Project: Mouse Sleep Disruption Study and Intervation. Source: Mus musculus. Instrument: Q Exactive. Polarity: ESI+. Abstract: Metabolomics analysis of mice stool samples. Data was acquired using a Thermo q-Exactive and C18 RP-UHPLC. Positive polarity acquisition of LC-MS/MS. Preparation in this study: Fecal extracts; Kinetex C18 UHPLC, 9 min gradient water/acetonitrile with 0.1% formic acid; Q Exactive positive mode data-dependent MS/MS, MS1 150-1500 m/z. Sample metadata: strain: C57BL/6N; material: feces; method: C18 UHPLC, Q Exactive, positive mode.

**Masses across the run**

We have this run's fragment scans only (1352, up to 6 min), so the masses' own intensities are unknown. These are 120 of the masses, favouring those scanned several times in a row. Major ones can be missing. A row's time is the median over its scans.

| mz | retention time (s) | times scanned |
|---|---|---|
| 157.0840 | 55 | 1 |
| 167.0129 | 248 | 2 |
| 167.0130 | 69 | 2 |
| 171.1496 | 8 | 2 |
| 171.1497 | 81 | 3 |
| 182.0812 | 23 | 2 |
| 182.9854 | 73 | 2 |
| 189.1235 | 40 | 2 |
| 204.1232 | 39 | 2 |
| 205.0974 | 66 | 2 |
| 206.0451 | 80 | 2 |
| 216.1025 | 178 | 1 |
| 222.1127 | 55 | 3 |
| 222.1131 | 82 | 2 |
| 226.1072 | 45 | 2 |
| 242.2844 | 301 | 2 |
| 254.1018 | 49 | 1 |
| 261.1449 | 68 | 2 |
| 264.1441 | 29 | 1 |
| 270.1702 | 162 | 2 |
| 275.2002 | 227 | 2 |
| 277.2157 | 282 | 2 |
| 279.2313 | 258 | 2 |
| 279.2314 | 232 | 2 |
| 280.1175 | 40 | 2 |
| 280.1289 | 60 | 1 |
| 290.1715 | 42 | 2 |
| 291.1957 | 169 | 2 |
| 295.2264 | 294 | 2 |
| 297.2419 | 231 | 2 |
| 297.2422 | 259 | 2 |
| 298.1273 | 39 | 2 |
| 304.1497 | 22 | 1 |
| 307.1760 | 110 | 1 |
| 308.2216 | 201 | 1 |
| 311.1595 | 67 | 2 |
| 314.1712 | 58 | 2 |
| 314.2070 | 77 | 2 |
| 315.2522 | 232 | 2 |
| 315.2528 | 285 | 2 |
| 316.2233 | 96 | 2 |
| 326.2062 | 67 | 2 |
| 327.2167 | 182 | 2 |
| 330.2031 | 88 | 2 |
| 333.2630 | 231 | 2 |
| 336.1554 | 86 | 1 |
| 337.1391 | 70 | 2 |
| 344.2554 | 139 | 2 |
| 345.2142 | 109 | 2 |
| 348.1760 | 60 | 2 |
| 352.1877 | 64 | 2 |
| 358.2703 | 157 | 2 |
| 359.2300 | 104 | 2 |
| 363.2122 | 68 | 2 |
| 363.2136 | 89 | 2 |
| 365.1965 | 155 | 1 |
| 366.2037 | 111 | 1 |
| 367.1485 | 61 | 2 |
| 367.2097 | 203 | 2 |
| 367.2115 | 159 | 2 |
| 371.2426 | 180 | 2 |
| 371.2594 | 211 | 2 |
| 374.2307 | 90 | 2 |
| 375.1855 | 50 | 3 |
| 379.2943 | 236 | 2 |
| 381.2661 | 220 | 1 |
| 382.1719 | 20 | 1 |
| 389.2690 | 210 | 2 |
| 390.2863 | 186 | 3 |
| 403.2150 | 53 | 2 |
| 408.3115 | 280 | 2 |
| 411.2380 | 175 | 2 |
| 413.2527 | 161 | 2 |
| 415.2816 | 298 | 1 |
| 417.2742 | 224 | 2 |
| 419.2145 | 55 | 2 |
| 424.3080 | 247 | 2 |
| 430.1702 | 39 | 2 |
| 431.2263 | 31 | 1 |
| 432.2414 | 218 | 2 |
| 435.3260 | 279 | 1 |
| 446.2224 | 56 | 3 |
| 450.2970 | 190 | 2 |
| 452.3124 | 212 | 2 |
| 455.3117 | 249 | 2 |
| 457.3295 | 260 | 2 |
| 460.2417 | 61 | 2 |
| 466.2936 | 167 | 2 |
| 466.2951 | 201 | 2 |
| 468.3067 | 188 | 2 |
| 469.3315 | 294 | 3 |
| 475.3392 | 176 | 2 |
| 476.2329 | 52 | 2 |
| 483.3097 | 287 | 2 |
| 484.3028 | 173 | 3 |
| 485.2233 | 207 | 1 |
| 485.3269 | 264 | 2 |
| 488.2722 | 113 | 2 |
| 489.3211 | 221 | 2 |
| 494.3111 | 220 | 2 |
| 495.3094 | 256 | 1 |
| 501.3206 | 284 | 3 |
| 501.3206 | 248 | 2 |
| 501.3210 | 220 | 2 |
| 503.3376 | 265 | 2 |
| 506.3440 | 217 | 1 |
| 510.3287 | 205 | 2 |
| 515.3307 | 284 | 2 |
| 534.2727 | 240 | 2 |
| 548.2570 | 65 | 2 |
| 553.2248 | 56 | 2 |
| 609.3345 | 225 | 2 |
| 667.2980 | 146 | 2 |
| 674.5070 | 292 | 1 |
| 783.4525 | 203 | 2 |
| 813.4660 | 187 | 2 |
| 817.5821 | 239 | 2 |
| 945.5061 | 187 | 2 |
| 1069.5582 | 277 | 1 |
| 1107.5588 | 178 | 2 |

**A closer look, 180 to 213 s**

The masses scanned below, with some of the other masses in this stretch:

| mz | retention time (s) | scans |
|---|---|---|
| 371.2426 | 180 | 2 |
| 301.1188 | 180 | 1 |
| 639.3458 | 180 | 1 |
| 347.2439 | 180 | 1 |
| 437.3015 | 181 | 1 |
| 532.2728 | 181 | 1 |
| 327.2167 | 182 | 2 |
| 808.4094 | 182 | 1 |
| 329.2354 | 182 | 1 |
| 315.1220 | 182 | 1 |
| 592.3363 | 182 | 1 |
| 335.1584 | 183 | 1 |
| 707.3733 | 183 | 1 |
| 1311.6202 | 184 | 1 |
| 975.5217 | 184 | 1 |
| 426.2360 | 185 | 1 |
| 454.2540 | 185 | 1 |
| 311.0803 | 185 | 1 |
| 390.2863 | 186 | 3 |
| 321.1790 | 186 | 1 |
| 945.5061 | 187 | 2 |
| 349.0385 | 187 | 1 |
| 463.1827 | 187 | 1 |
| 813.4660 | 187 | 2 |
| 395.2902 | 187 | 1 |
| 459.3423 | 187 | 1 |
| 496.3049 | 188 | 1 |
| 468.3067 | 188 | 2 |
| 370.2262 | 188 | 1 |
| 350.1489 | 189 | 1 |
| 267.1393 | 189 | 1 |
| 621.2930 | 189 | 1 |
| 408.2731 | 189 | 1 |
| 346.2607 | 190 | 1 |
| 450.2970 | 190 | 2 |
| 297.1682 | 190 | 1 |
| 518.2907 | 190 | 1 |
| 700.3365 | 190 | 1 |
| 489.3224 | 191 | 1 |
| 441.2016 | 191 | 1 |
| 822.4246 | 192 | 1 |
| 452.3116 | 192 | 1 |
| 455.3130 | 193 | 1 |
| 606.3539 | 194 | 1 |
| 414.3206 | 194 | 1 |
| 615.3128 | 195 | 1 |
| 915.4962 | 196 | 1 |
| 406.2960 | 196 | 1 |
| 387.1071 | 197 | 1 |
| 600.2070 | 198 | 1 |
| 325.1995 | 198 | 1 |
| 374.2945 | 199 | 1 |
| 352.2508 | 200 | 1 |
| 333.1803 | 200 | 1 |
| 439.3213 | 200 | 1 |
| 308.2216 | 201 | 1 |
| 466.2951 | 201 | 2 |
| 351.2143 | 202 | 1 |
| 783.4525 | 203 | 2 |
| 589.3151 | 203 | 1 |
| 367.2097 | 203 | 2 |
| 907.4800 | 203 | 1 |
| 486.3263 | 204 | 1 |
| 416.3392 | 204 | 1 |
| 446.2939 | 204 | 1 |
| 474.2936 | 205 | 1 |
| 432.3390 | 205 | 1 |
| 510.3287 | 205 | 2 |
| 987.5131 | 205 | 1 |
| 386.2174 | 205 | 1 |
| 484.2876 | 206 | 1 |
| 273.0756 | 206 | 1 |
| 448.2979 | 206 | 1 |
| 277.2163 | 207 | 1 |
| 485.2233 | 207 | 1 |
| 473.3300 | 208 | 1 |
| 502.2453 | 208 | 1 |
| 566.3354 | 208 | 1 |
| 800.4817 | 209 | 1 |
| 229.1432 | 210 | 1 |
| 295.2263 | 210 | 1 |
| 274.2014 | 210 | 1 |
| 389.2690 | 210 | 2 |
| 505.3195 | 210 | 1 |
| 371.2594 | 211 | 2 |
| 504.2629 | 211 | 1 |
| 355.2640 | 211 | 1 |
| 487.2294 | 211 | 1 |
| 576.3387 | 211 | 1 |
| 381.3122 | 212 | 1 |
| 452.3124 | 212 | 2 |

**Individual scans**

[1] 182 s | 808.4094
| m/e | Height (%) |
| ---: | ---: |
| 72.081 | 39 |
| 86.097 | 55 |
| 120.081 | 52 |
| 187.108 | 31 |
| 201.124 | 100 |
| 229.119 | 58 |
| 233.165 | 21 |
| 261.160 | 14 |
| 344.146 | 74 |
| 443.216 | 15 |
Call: Likely formula C37H57N7O13 ([M+H]+, ion C37H58N7O13+). Likely class: Polypeptides.
Peaks:
  72.081: C4H10N+
  86.097: C5H12N+
  120.081: C8H10N+
  187.108: C8H15N2O3+
  201.124: C9H17N2O3+
  233.165: C14H21N2O+
  261.160: C15H21N2O2+

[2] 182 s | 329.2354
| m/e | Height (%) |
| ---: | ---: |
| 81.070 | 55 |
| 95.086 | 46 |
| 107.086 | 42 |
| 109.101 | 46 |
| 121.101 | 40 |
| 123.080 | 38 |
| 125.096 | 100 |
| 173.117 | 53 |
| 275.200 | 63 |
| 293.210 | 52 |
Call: Low-mass fragments fit 121.101 C9H13+, 109.101 C8H13+, 107.086 C8H11+, 95.086 C7H11+, 81.070 C6H9+. Formula: undetermined. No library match.

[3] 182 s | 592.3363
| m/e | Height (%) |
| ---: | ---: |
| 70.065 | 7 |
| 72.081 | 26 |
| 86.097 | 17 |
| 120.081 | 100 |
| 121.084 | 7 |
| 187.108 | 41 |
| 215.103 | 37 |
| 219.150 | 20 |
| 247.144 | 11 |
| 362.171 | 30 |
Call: Likely formula C29H45N5O8 ([M+H]+, ion C29H46N5O8+).
Peaks:
  70.065: C4H8N+
  72.081: C4H10N+
  86.097: C5H12N+
  120.081: C8H10N+
  187.108: C8H15N2O3+
  215.103: C9H15N2O4+
  219.150: C13H19N2O+
  247.144: C14H19N2O2+
  362.171: C18H24N3O5+
Chance of each structure for C29H45N5O8 [M+H]+:
  CCC(C)C(NC(=O)C(NC(=O)C(Cc1ccccc1)NC(=O)C(NC(=O)C(N)CC(=O)O)C(C)C)C(C)C)C(=O)O (in silico), p=5%
  CC(C)CC(NC(=O)C(NC(=O)C(Cc1ccccc1)NC(=O)C(NC(=O)C(N)CC(=O)O)C(C)C)C(C)C)C(=O)O (in silico), p=5%
  other, p=90%

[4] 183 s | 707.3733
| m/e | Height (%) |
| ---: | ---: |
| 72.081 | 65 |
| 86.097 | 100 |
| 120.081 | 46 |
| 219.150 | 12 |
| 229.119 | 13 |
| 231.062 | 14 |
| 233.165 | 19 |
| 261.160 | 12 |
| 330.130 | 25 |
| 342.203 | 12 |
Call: Ion formula probably C36H55N2O12+. This ion alone may not settle the call.
Peaks:
  72.081: C4H10N+
  86.097: C5H12N+
  120.081: C8H10N+
  219.150: C13H19N2O+
  229.119: C10H17N2O4+
  231.062: C8H11N2O6+
  233.165: C14H21N2O+
  261.160: C15H21N2O2+
  330.130: C25H16N+
  342.203: C18H30O6+•

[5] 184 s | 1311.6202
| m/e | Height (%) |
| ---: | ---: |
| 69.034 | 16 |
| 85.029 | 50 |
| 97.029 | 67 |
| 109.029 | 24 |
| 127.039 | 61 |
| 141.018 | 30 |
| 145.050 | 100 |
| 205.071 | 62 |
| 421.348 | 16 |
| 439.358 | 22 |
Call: Composition C61H99O30+; not identified further.
Peaks:
  69.034: C4H5O+
  85.029: C4H5O2+
  97.029: C5H5O2+
  109.029: C6H5O2+
  127.039: C6H7O3+
  141.018: C6H5O4+
  145.050: C6H9O4+
  205.071: C8H13O6+
  421.348: C30H45O+
  439.358: C30H47O2+

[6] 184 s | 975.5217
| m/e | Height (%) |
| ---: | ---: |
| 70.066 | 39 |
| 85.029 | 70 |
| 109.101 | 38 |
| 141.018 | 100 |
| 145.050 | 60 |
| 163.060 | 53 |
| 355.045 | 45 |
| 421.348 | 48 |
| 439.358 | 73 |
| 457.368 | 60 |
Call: Low-mass fragments fit 109.101 C8H13+, 85.029 C4H5O2+, 70.066 C4H8N+. Formula: undetermined. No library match.

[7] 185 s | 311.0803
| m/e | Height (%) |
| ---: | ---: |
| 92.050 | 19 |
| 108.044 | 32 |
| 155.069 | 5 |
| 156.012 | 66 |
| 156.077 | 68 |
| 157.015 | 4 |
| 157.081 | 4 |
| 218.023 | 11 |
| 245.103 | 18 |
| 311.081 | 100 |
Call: [M+H]+ of Sulfadimethoxine (C12H14N4O4S); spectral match. COc1cc(NS(=O)(=O)c2ccc(N)cc2)nc(OC)n1 Ambiguous: Sulfadoxine (COc1ncnc(NS(=O)(=O)c2ccc(N)cc2)c1OC) fits too. Compound class: Benzenoids / Benzene and substituted derivatives.
Peaks:
  92.050: C6H6N+
  108.044: C6H6NO+
  156.012: C6H6NO2S+
  156.077: C6H10N3O2+
  218.023: C6H8N3O4S+
  245.103: C12H13N4O2+
  311.081: C12H15N4O4S+ precursor

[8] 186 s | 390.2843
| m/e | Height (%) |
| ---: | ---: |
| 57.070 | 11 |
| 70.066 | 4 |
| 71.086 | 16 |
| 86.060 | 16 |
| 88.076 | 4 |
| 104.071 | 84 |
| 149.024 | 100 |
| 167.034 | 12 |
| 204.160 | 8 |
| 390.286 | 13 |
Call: Low-mass fragments fit 104.071 C4H10NO2+, 86.060 C4H8NO+, 71.086 C5H11+, 57.070 C4H9+. Formula: undetermined. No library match.

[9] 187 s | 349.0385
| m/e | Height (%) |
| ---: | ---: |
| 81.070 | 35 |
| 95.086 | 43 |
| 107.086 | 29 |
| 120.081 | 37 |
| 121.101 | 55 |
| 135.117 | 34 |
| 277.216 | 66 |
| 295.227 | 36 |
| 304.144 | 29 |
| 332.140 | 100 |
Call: Elutes with scan 7, and the two masses fit one molecule, C12H14N4O4S, as [M+H]+ there and [M+K]+ here. So this ion is probably C12H14KN4O4S+.
Peaks:
  81.070: C6H9+
  95.086: C7H11+
  107.086: C8H11+
  120.081: C8H10N+
  121.101: C9H13+

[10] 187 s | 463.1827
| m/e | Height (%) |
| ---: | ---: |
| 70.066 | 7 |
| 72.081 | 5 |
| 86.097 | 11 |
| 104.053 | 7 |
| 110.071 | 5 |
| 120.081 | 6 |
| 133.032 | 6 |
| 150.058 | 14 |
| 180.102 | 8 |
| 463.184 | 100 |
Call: Ion formula probably C24H28N2NaO6+. Likely class: Cinnamic acids and derivatives. This scan alone may not settle the call.
Peaks:
  70.066: C4H8N+
  72.081: C4H10N+
  86.097: C5H12N+
  120.081: C8H10N+
  180.102: C10H14NO2+
  463.184: C24H28N2NaO6+ precursor

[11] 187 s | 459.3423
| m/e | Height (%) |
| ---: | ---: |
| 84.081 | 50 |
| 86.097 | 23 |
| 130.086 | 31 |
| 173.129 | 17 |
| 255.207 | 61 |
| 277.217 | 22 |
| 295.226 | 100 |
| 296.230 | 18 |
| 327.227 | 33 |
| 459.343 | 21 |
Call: Likely formula C24H46N2O6 ([M+H]+, ion C24H47N2O6+). Likely class: Carboxylic acids and derivatives.
Peaks:
  84.081: C5H10N+
  86.097: C5H12N+
  130.086: C6H12NO2+
  173.129: C8H17N2O2+
  255.207: C14H27N2O2+
  295.226: C18H31O3+
  327.227: C17H31N2O4+
  459.343: C24H47N2O6+ precursor

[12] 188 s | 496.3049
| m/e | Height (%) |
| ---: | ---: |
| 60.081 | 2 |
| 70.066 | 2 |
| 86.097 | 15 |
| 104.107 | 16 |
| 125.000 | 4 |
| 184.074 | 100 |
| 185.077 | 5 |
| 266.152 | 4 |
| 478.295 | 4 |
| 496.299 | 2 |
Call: [M+H]+ of PC 15:0, C23H46NO8P.
Peaks:
  86.097: C5H12N+
  104.107: C5H14NO+
  184.074: C5H15NO4P+
  478.295: C23H45NO7P+
  496.299: C23H47NO8P+ precursor

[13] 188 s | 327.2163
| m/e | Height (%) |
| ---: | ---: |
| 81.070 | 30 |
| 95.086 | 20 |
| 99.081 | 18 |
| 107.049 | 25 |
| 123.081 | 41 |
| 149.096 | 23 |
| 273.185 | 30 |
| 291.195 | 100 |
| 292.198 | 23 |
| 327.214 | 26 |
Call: Likely formula C18H30O5 ([M+H]+, ion C18H31O5+).
Peaks:
  81.070: C6H9+
  95.086: C7H11+
  99.081: C6H11O+
  107.049: C7H7O+
  123.081: C8H11O+
  149.096: C10H13O+
  273.185: C18H25O2+
  291.195: C18H27O3+
  327.214: C18H31O5+ precursor

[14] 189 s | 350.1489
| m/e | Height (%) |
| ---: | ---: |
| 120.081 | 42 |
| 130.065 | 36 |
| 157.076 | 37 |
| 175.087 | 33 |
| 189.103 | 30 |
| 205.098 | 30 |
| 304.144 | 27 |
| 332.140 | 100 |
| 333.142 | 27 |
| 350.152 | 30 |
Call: Likely formula C20H19N3O3 ([M+H]+, ion C20H20N3O3+).
Peaks:
  120.081: C8H10N+
  130.065: C9H8N+
  157.076: C10H9N2+
  175.087: C10H11N2O+
  189.103: C11H13N2O+
  205.098: C11H13N2O2+
  304.144: C19H18N3O+
  332.140: C20H18N3O2+
  350.152: C20H20N3O3+ precursor
Chance of each structure for C20H19N3O3 [M+H]+:
  O=C1NC(Cc2ccccc2)C(=O)N2C1CC1(O)c3ccccc3NC21, p=50%
  O=C1NC(Cc2cn(O)c3ccccc23)C(=O)NC1Cc1ccccc1, p=6%
  other, p=44%

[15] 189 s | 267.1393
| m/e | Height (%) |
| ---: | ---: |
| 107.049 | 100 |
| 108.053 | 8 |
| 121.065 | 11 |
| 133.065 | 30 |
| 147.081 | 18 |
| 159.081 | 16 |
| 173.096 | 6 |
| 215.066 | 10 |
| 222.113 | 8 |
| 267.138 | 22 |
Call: Likely formula C18H18O2 ([M+H]+, ion C18H19O2+).
Peaks:
  107.049: C7H7O+
  121.065: C8H9O+
  133.065: C9H9O+
  147.081: C10H11O+
  159.081: C11H11O+
  173.096: C12H13O+
  267.138: C18H19O2+ precursor
Chance of each structure for C18H18O2 [M+H]+:
  4b,5,6,10b,11,12-hexahydrochrysene-2,8-diol, Oc1ccc2c(c1)CCC1c3ccc(O)cc3CCC21, p=8%
  Oc1ccc2c(c1)CCC1(C2)Cc2ccc(O)cc2C1, p=5%
  Oc1ccc2c(c1)CC1(CC2)Cc2ccc(O)cc2C1, p=4%
  other, p=83%

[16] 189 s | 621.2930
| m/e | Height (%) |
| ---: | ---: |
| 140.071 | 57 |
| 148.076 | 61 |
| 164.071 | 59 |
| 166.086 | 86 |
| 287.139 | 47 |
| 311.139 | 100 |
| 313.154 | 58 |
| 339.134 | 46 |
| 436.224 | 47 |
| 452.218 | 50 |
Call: Likely formula C33H40N4O8 ([M+H]+, ion C33H41N4O8+). Likely class: Tetrapyrroles and derivatives.
Peaks:
  140.071: C7H10NO2+
  148.076: C9H10NO+
  164.071: C9H10NO2+
  166.086: C9H12NO2+
  287.139: C16H19N2O3+
  311.139: C18H19N2O3+
  313.154: C18H21N2O3+
  339.134: C19H19N2O4+
  452.218: C25H30N3O5+

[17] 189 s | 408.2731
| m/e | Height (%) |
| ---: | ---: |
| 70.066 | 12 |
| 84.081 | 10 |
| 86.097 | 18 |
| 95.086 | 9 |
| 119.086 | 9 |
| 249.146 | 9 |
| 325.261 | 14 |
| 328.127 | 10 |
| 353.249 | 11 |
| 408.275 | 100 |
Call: Ion formula probably C23H38NO5+. This scan alone may not settle the call.
Peaks:
  70.066: C4H8N+
  84.081: C5H10N+
  86.097: C5H12N+
  95.086: C7H11+
  119.086: C9H11+
  408.275: C23H38NO5+ precursor

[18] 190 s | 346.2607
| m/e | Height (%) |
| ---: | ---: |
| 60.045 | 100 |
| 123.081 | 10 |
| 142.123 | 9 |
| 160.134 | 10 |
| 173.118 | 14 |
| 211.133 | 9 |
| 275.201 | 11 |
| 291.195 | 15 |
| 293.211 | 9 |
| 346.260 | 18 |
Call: Ion formula probably C18H36NO5+. This scan alone may not settle the call.
Peaks:
  60.045: C2H6NO+
  123.081: C8H11O+
  142.123: C8H16NO+
  160.134: C8H18NO2+
  173.118: C9H17O3+
  275.201: C18H27O2+
  293.211: C18H29O3+
  346.260: C18H36NO5+ precursor

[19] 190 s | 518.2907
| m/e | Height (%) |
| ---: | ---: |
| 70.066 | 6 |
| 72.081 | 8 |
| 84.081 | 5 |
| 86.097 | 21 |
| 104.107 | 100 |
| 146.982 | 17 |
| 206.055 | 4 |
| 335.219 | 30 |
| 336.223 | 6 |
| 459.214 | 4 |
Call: Elutes with scan 12, and together they fit one molecule, C23H46NO8P, as [M+H]+ there and [M+Na]+ here. From this scan alone: Low-mass fragments fit 104.107 C5H14NO+, 86.097 C5H12N+, 84.081 C5H10N+, 72.081 C4H10N+, 70.066 C4H8N+. Formula: undetermined. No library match.

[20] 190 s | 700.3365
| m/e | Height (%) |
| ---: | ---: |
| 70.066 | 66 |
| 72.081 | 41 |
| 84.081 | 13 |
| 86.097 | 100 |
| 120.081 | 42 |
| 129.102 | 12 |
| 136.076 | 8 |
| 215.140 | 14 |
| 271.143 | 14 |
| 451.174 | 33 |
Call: Low-mass fragments fit 120.081 C8H10N+, 86.097 C5H12N+, 84.081 C5H10N+, 72.081 C4H10N+, 70.066 C4H8N+. Formula: undetermined. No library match.

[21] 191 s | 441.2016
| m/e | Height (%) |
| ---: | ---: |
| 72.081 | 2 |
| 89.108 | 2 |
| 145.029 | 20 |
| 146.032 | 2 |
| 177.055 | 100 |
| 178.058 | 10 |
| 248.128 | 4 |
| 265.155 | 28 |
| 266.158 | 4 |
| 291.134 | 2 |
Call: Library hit: Diferuloyl putrescine; C24H28N2O6; [M+H]+; COc1cc(C=CC(=O)NCCCCNC(=O)C=Cc2ccc(O)c(OC)c2)ccc1O. (Phenols).
Peaks:
  145.029: C9H5O2+
  177.055: C10H9O3+ feruloyl acylium
  248.128: C14H18NO3+ from *CCCCNC(=O)C=Cc1ccc(O)c(OC)c1
  265.155: C14H21N2O3+ from *NCCCCNC(=O)C=Cc1ccc(O)c(OC)c1
  291.134: C15H19N2O4+ from *C(=O)NCCCCNC(=O)C=Cc1ccc(O)c(OC)c1

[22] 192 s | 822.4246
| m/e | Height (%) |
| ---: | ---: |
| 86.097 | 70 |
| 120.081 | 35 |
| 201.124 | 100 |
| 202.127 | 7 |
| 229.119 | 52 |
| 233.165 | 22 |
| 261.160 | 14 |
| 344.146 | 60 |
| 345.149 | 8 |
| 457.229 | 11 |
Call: Likely formula C38H59N7O13 ([M+H]+, ion C38H60N7O13+). Likely class: Polypeptides.
Peaks:
  86.097: C5H12N+
  120.081: C8H10N+
  201.124: C9H17N2O3+
  233.165: C14H21N2O+
  261.160: C15H21N2O2+

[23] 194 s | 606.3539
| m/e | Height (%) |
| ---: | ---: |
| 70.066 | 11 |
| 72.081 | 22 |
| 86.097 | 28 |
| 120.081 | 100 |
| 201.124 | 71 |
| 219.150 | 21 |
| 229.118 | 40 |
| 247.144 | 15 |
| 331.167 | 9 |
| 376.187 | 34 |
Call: Likely formula C30H47N5O8 ([M+H]+, ion C30H48N5O8+). Likely class: Carboxylic acids and derivatives.
Peaks:
  70.066: C4H8N+
  72.081: C4H10N+
  86.097: C5H12N+
  120.081: C8H10N+
  201.124: C9H17N2O3+
  219.150: C13H19N2O+
  229.118: C10H17N2O4+
  247.144: C14H19N2O2+
  331.167: C18H23N2O4+
  376.187: C19H26N3O5+

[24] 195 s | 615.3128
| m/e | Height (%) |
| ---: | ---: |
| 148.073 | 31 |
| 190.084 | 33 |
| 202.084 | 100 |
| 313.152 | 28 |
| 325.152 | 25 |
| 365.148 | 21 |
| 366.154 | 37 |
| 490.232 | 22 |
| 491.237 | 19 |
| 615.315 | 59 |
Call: Likely formula C33H44N4O6 ([M+Na]+, ion C33H44N4NaO6+).
Peaks:
  148.073: C7H11NNaO+
  491.237: C28H36NaO6+
  615.315: C33H44N4NaO6+ precursor
Chance of each structure for C33H44N4O6 [M+Na]+:
  Urobilinogen, CCC1=C(C)C(Cc2[nH]c(Cc3[nH]c(CC4NC(=O)C(C)=C4CC)c(C)c3CCC(=O)O)c(CCC(=O)O)c2C)NC1=O, p=43%
  CCC1=C(C)C(Cc2[nH]c(Cc3[nH]c(CC4NC(=O)C(CC)=C4C)c(C)c3CCC(=O)O)c(CCC(=O)O)c2C)NC1=O, p=6%
  CCC=C(C)C(Cc1[nH]c(C=C2N=C(CC3NC(=O)C(C)=C3CC)C(C)=C2CCC(=O)O)c(CCC(=O)O)c1C)NC=O, p=4%
  other, p=47%

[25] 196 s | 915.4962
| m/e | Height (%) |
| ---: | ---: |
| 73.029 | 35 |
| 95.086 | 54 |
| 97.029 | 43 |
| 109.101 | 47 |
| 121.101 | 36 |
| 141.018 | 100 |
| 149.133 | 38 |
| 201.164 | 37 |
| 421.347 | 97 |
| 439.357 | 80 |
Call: Composition C46H75O18+; not identified further.
Peaks:
  73.029: C3H5O2+
  95.086: C7H11+
  97.029: C5H5O2+
  109.101: C8H13+
  121.101: C9H13+
  141.018: C6H5O4+
  149.133: C11H17+
  201.164: C15H21+
  421.347: C30H45O+
  439.357: C30H47O2+

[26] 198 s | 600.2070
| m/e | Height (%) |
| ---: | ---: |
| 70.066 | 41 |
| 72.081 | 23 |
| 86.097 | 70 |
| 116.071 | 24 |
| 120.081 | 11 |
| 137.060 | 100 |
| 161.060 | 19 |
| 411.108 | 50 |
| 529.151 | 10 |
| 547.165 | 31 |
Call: Composition C30H34NO12+; not identified further.
Peaks:
  137.060: C8H9O2+
  161.060: C10H9O2+
  411.108: C22H19O8+
  529.151: C30H25O9+

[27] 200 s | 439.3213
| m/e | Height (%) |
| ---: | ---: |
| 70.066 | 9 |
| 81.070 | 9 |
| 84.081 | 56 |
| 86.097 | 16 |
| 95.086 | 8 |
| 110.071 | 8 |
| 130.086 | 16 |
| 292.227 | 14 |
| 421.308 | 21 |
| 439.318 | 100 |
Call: Low-mass fragments fit 95.086 C7H11+, 86.097 C5H12N+, 84.081 C5H10N+, 81.070 C6H9+, 70.066 C4H8N+. Formula: undetermined. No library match.

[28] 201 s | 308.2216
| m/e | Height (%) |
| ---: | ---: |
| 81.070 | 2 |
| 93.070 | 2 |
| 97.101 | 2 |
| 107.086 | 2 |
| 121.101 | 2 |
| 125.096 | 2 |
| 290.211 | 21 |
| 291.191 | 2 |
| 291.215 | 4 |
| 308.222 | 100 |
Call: Composition C18H30NO3+; not identified further.
Peaks:
  81.070: C6H9+
  93.070: C7H9+
  97.101: C7H13+
  107.086: C8H11+
  121.101: C9H13+
  125.096: C8H13O+
  290.211: C18H28NO2+
  308.222: C18H30NO3+ precursor

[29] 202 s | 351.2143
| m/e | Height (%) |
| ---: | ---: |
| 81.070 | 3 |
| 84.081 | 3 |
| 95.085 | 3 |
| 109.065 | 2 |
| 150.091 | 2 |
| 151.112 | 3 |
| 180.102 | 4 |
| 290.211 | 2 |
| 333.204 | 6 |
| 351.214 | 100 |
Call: Mass differences fit H2O to 333.204. Low-mass fragments fit 95.085 C7H11+, 84.081 C5H10N+, 81.070 C6H9+. Formula: undetermined. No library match.

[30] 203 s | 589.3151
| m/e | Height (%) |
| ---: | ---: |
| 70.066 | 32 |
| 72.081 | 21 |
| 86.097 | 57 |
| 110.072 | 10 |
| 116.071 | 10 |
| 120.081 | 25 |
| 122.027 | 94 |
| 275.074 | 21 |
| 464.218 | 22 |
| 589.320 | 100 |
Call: Low-mass fragments fit 120.081 C8H10N+, 116.071 C5H10NO2+, 86.097 C5H12N+, 72.081 C4H10N+, 70.066 C4H8N+. Formula: undetermined. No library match.

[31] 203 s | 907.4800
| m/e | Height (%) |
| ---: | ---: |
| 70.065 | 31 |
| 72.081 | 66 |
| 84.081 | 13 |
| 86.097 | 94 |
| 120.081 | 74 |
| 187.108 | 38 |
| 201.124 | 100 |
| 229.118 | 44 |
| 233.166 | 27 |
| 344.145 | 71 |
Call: Low-mass fragments fit 120.081 C8H10N+, 86.097 C5H12N+, 84.081 C5H10N+, 72.081 C4H10N+, 70.065 C4H8N+. Formula: undetermined. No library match.

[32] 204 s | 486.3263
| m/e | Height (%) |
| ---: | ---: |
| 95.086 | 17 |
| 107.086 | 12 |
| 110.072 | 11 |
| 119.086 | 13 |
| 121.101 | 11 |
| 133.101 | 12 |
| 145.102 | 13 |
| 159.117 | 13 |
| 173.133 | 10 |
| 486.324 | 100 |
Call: Ion formula probably C22H48NO10+. This spectrum alone may not be enough to confirm it.
Peaks:
  95.086: C7H11+
  107.086: C8H11+
  119.086: C9H11+
  121.101: C9H13+
  133.101: C10H13+
  145.102: C11H13+
  159.117: C12H15+
  173.133: C13H17+
  486.324: C22H48NO10+ precursor

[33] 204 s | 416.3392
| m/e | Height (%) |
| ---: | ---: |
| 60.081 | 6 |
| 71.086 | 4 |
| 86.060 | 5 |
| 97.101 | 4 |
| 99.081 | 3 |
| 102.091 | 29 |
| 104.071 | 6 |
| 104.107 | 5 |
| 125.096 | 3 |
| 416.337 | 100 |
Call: Ion formula probably C23H46NO5+.
Peaks:
  60.081: C3H10N+
  71.086: C5H11+
  86.060: C4H8NO+
  97.101: C7H13+
  99.081: C6H11O+
  102.091: C5H12NO+
  104.071: C4H10NO2+
  104.107: C5H14NO+
  125.096: C8H13O+
  416.337: C23H46NO5+ precursor

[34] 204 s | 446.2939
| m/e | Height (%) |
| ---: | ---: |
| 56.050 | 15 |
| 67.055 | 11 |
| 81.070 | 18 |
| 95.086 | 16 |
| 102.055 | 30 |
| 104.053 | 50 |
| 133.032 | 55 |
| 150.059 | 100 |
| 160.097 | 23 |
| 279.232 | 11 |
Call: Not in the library, but it fragments like FA 17:1 amide of methionine offset by +46.0055 = +CH2O2. That gives C23H43NO5S ([M+H]+). The link is tentative.
Peaks:
  56.050: C3H6N+
  67.055: C5H7+
  81.070: C6H9+
  95.086: C7H11+
  102.055: C4H8NO2+
  104.053: C4H10NS+
  133.032: C5H9O2S+
  150.059: C5H12NO2S+
  279.232: C18H31O2+

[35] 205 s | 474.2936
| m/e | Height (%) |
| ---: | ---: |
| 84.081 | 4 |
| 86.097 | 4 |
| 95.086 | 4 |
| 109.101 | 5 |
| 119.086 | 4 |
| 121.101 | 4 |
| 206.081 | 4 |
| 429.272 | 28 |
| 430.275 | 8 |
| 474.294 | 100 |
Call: Likely formula C24H41N3O5 ([M+Na]+, ion C24H41N3NaO5+). This ion alone may not settle the call.
Peaks:
  84.081: C5H10N+
  86.097: C5H12N+
  95.086: C7H11+
  109.101: C8H13+
  119.086: C9H11+
  121.101: C9H13+
  206.081: C11H12NO3+
  429.272: C23H38N2NaO4+
  474.294: C24H41N3NaO5+ precursor

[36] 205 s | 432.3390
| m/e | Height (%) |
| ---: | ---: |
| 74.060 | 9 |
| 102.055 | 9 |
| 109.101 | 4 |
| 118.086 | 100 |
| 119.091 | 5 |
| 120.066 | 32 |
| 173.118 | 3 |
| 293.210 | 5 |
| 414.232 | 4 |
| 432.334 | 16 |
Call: Low-mass fragments fit 120.066 C4H10NO3+, 118.086 C5H12NO2+, 102.055 C4H8NO2+, 74.060 C3H8NO+. Formula: undetermined. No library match.

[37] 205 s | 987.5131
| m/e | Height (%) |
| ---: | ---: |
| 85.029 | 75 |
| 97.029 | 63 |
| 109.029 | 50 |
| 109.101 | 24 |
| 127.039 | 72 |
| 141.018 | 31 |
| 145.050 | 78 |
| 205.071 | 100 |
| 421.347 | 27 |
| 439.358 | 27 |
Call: Low-mass fragments fit 109.101 C8H13+, 85.029 C4H5O2+. Formula: undetermined. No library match.

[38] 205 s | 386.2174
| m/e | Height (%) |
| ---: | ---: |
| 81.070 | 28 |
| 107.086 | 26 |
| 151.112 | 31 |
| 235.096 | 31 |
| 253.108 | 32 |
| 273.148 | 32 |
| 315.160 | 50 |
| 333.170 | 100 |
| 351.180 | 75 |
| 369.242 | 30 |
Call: Ion formula probably C19H32NO7+.
Peaks:
  81.070: C6H9+
  107.086: C8H11+
  151.112: C10H15O+
  253.108: C13H17O5+
  273.148: C17H21O3+
  315.160: C19H23O4+
  333.170: C19H25O5+
  351.180: C19H27O6+

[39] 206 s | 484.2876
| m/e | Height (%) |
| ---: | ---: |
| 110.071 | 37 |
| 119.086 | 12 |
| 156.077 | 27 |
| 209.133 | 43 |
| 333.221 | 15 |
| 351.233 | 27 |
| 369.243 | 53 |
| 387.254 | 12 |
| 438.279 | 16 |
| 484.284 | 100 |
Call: Low-mass fragments fit 119.086 C9H11+. Ranked ion formulas (unconfirmed): C24H42N3O5S+ 0.10. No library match.

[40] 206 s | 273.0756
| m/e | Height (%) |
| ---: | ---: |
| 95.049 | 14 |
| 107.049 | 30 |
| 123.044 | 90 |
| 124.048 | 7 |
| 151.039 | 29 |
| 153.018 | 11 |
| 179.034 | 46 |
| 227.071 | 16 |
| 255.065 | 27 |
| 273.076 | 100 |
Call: Tentatively BIDD:ER0071, O=C1c2c(O)cc(O)cc2OCC1c1ccc(O)cc1 (C15H12O5, [M+H]+). Likely class: Isoflavonoids.
Peaks:
  95.049: C6H7O+
  107.049: C7H7O+
  123.044: C7H7O2+
  151.039: C8H7O3+
  153.018: C7H5O4+
  179.034: C9H7O4+
  227.071: C14H11O3+
  255.065: C15H11O4+
  273.076: C15H13O5+ precursor
Chance of each structure for C15H12O5 [M+H]+:
  BIDD:ER0071, O=C1c2c(O)cc(O)cc2OCC1c1ccc(O)cc1, p=53%
  6-Hydroxydihydrodaidzein, O=C1c2cc(O)c(O)cc2OCC1c1ccc(O)cc1, p=18%
  8-Hydroxydihydrodaidzein, O=C1c2ccc(O)c(O)c2OCC1c1ccc(O)cc1, p=5%
  7,8-dihydroxy-3-(4-hydroxyphenyl)-3,4-dihydrochromen-2-one, O=C1Oc2c(ccc(O)c2O)CC1c1ccc(O)cc1, p=4%
  other, p=20%

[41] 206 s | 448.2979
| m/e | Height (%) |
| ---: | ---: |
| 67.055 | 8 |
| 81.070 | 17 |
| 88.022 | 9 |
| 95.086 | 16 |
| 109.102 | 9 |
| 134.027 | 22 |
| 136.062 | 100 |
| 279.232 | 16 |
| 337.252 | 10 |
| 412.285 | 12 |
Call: Low-mass fragments fit 109.102 C8H13+, 95.086 C7H11+, 81.070 C6H9+, 67.055 C5H7+. Formula: undetermined. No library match.

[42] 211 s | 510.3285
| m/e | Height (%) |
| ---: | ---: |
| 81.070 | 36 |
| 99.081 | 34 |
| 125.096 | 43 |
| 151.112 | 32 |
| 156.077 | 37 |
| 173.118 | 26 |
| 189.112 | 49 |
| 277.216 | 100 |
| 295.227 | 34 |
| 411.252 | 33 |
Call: Likely formula C24H44O10 ([M+NH4]+, ion C24H48NO10+).
Peaks:
  81.070: C6H9+
  99.081: C6H11O+
  125.096: C8H13O+
  151.112: C10H15O+
  173.118: C9H17O3+
  189.112: C9H17O4+
  277.216: C18H29O2+

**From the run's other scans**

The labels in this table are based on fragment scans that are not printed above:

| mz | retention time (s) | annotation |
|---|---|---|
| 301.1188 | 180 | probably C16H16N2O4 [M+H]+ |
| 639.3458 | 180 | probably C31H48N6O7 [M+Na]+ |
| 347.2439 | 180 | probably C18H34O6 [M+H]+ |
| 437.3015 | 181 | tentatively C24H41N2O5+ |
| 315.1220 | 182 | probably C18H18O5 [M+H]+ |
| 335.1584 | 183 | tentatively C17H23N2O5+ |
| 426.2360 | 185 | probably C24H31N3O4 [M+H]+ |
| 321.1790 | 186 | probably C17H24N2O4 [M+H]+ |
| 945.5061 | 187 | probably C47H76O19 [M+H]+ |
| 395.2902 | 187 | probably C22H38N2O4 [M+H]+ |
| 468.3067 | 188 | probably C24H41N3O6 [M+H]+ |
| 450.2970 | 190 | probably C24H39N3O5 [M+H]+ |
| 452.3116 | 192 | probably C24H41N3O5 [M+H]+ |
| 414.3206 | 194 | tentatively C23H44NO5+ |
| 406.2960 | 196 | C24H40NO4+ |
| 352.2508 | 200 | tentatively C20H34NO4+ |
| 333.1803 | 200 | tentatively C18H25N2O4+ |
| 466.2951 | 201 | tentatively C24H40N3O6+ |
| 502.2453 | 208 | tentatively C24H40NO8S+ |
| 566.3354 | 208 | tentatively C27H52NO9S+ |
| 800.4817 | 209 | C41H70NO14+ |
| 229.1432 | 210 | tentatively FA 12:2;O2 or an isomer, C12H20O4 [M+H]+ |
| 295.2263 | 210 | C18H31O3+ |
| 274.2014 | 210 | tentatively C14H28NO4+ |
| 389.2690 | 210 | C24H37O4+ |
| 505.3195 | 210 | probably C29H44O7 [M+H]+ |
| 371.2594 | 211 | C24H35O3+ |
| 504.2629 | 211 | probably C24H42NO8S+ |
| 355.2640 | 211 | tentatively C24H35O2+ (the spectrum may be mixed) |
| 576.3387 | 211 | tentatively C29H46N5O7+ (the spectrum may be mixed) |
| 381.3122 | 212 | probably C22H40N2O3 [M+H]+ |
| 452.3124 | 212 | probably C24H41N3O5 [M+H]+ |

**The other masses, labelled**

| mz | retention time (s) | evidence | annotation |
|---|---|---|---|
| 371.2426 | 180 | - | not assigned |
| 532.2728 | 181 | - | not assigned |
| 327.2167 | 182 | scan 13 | probably C18H30O5 [M+H]+ |
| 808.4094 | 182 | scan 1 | probably C37H57N7O13 [M+H]+ |
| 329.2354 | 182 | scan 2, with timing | probably [M+H-H2O]+ of the molecule that gives 347.2439 (C18H34O6) |
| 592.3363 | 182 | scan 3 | probably C29H45N5O8 [M+H]+ |
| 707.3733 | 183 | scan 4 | tentatively C36H55N2O12+ |
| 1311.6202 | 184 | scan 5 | C61H99O30+ |
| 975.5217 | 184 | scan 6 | not assigned |
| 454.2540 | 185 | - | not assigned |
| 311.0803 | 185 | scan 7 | putatively Sulfadimethoxine or an isomer, C12H14N4O4S [M+H]+, often an added standard |
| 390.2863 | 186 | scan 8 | not assigned |
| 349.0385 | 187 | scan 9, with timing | probably [M+K]+ of the molecule that gives 311.0803 (putatively Sulfadimethoxine or an isomer), often an added standard |
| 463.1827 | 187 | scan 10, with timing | probably [M+Na]+ of the molecule that gives 441.2016 (putatively Diferuloyl putrescine) |
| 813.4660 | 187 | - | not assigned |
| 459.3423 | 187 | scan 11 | probably C24H46N2O6 [M+H]+ |
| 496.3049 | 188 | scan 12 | PC 15:0, C23H46NO8P [M+H]+ |
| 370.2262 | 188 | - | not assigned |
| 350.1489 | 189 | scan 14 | probably C20H19N3O3 [M+H]+ |
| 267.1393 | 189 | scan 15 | probably C18H18O2 [M+H]+ |
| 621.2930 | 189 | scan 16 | probably C33H40N4O8 [M+H]+ |
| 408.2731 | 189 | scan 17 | tentatively C23H38NO5+ |
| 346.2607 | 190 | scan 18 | tentatively C18H36NO5+ |
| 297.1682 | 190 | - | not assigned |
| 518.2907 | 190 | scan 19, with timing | probably [M+Na]+ of the molecule that gives 496.3049 (PC 15:0) |
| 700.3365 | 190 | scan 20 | not assigned |
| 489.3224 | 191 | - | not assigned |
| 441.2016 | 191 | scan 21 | putatively Diferuloyl putrescine, C24H28N2O6 [M+H]+ |
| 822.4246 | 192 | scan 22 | probably C38H59N7O13 [M+H]+ |
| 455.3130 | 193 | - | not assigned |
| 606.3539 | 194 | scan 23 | probably C30H47N5O8 [M+H]+ |
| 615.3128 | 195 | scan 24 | probably C33H44N4O6 [M+Na]+ |
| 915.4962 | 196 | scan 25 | C46H75O18+ |
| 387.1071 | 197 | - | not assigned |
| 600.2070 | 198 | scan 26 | C30H34NO12+ |
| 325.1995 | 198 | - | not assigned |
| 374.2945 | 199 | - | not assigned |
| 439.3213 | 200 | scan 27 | not assigned |
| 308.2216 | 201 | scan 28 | C18H30NO3+ |
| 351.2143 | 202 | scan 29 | not assigned |
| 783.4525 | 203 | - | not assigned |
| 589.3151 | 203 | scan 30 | not assigned |
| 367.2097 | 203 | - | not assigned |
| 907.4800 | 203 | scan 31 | not assigned |
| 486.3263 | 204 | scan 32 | tentatively C22H48NO10+ |
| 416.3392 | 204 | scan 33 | tentatively C23H46NO5+ |
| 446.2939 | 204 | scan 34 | probably C23H43NO5S [M+H]+ |
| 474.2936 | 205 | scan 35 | probably C24H41N3O5 [M+Na]+ |
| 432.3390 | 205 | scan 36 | not assigned |
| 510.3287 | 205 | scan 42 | probably C24H44O10 [M+NH4]+ |
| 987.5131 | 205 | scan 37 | not assigned |
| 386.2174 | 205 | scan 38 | tentatively C19H32NO7+ |
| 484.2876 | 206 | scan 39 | not assigned |
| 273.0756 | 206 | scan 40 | tentatively BIDD:ER0071, C15H12O5 [M+H]+ |
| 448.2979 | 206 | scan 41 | not assigned |
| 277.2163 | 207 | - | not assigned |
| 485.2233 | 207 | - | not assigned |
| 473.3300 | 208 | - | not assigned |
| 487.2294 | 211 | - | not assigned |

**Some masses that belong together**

- At 180 s, 2 masses probably come from one molecule, C18H34O6: 347.2439 [M+H]+ and 329.2354 [M+H-H2O]+.
- At 185 s, 2 masses probably come from one molecule, putatively Sulfadimethoxine or an isomer (C12H14N4O4S), often an added standard: 311.0803 [M+H]+ and 349.0385 [M+K]+.
- At 188 s, 2 masses probably come from one molecule, PC 15:0 (C23H46NO8P): 496.3049 [M+H]+ and 518.2907 [M+Na]+.
- At 191 s, 2 masses probably come from one molecule, putatively Diferuloyl putrescine (C24H28N2O6): 441.2016 [M+H]+ and 463.1827 [M+Na]+.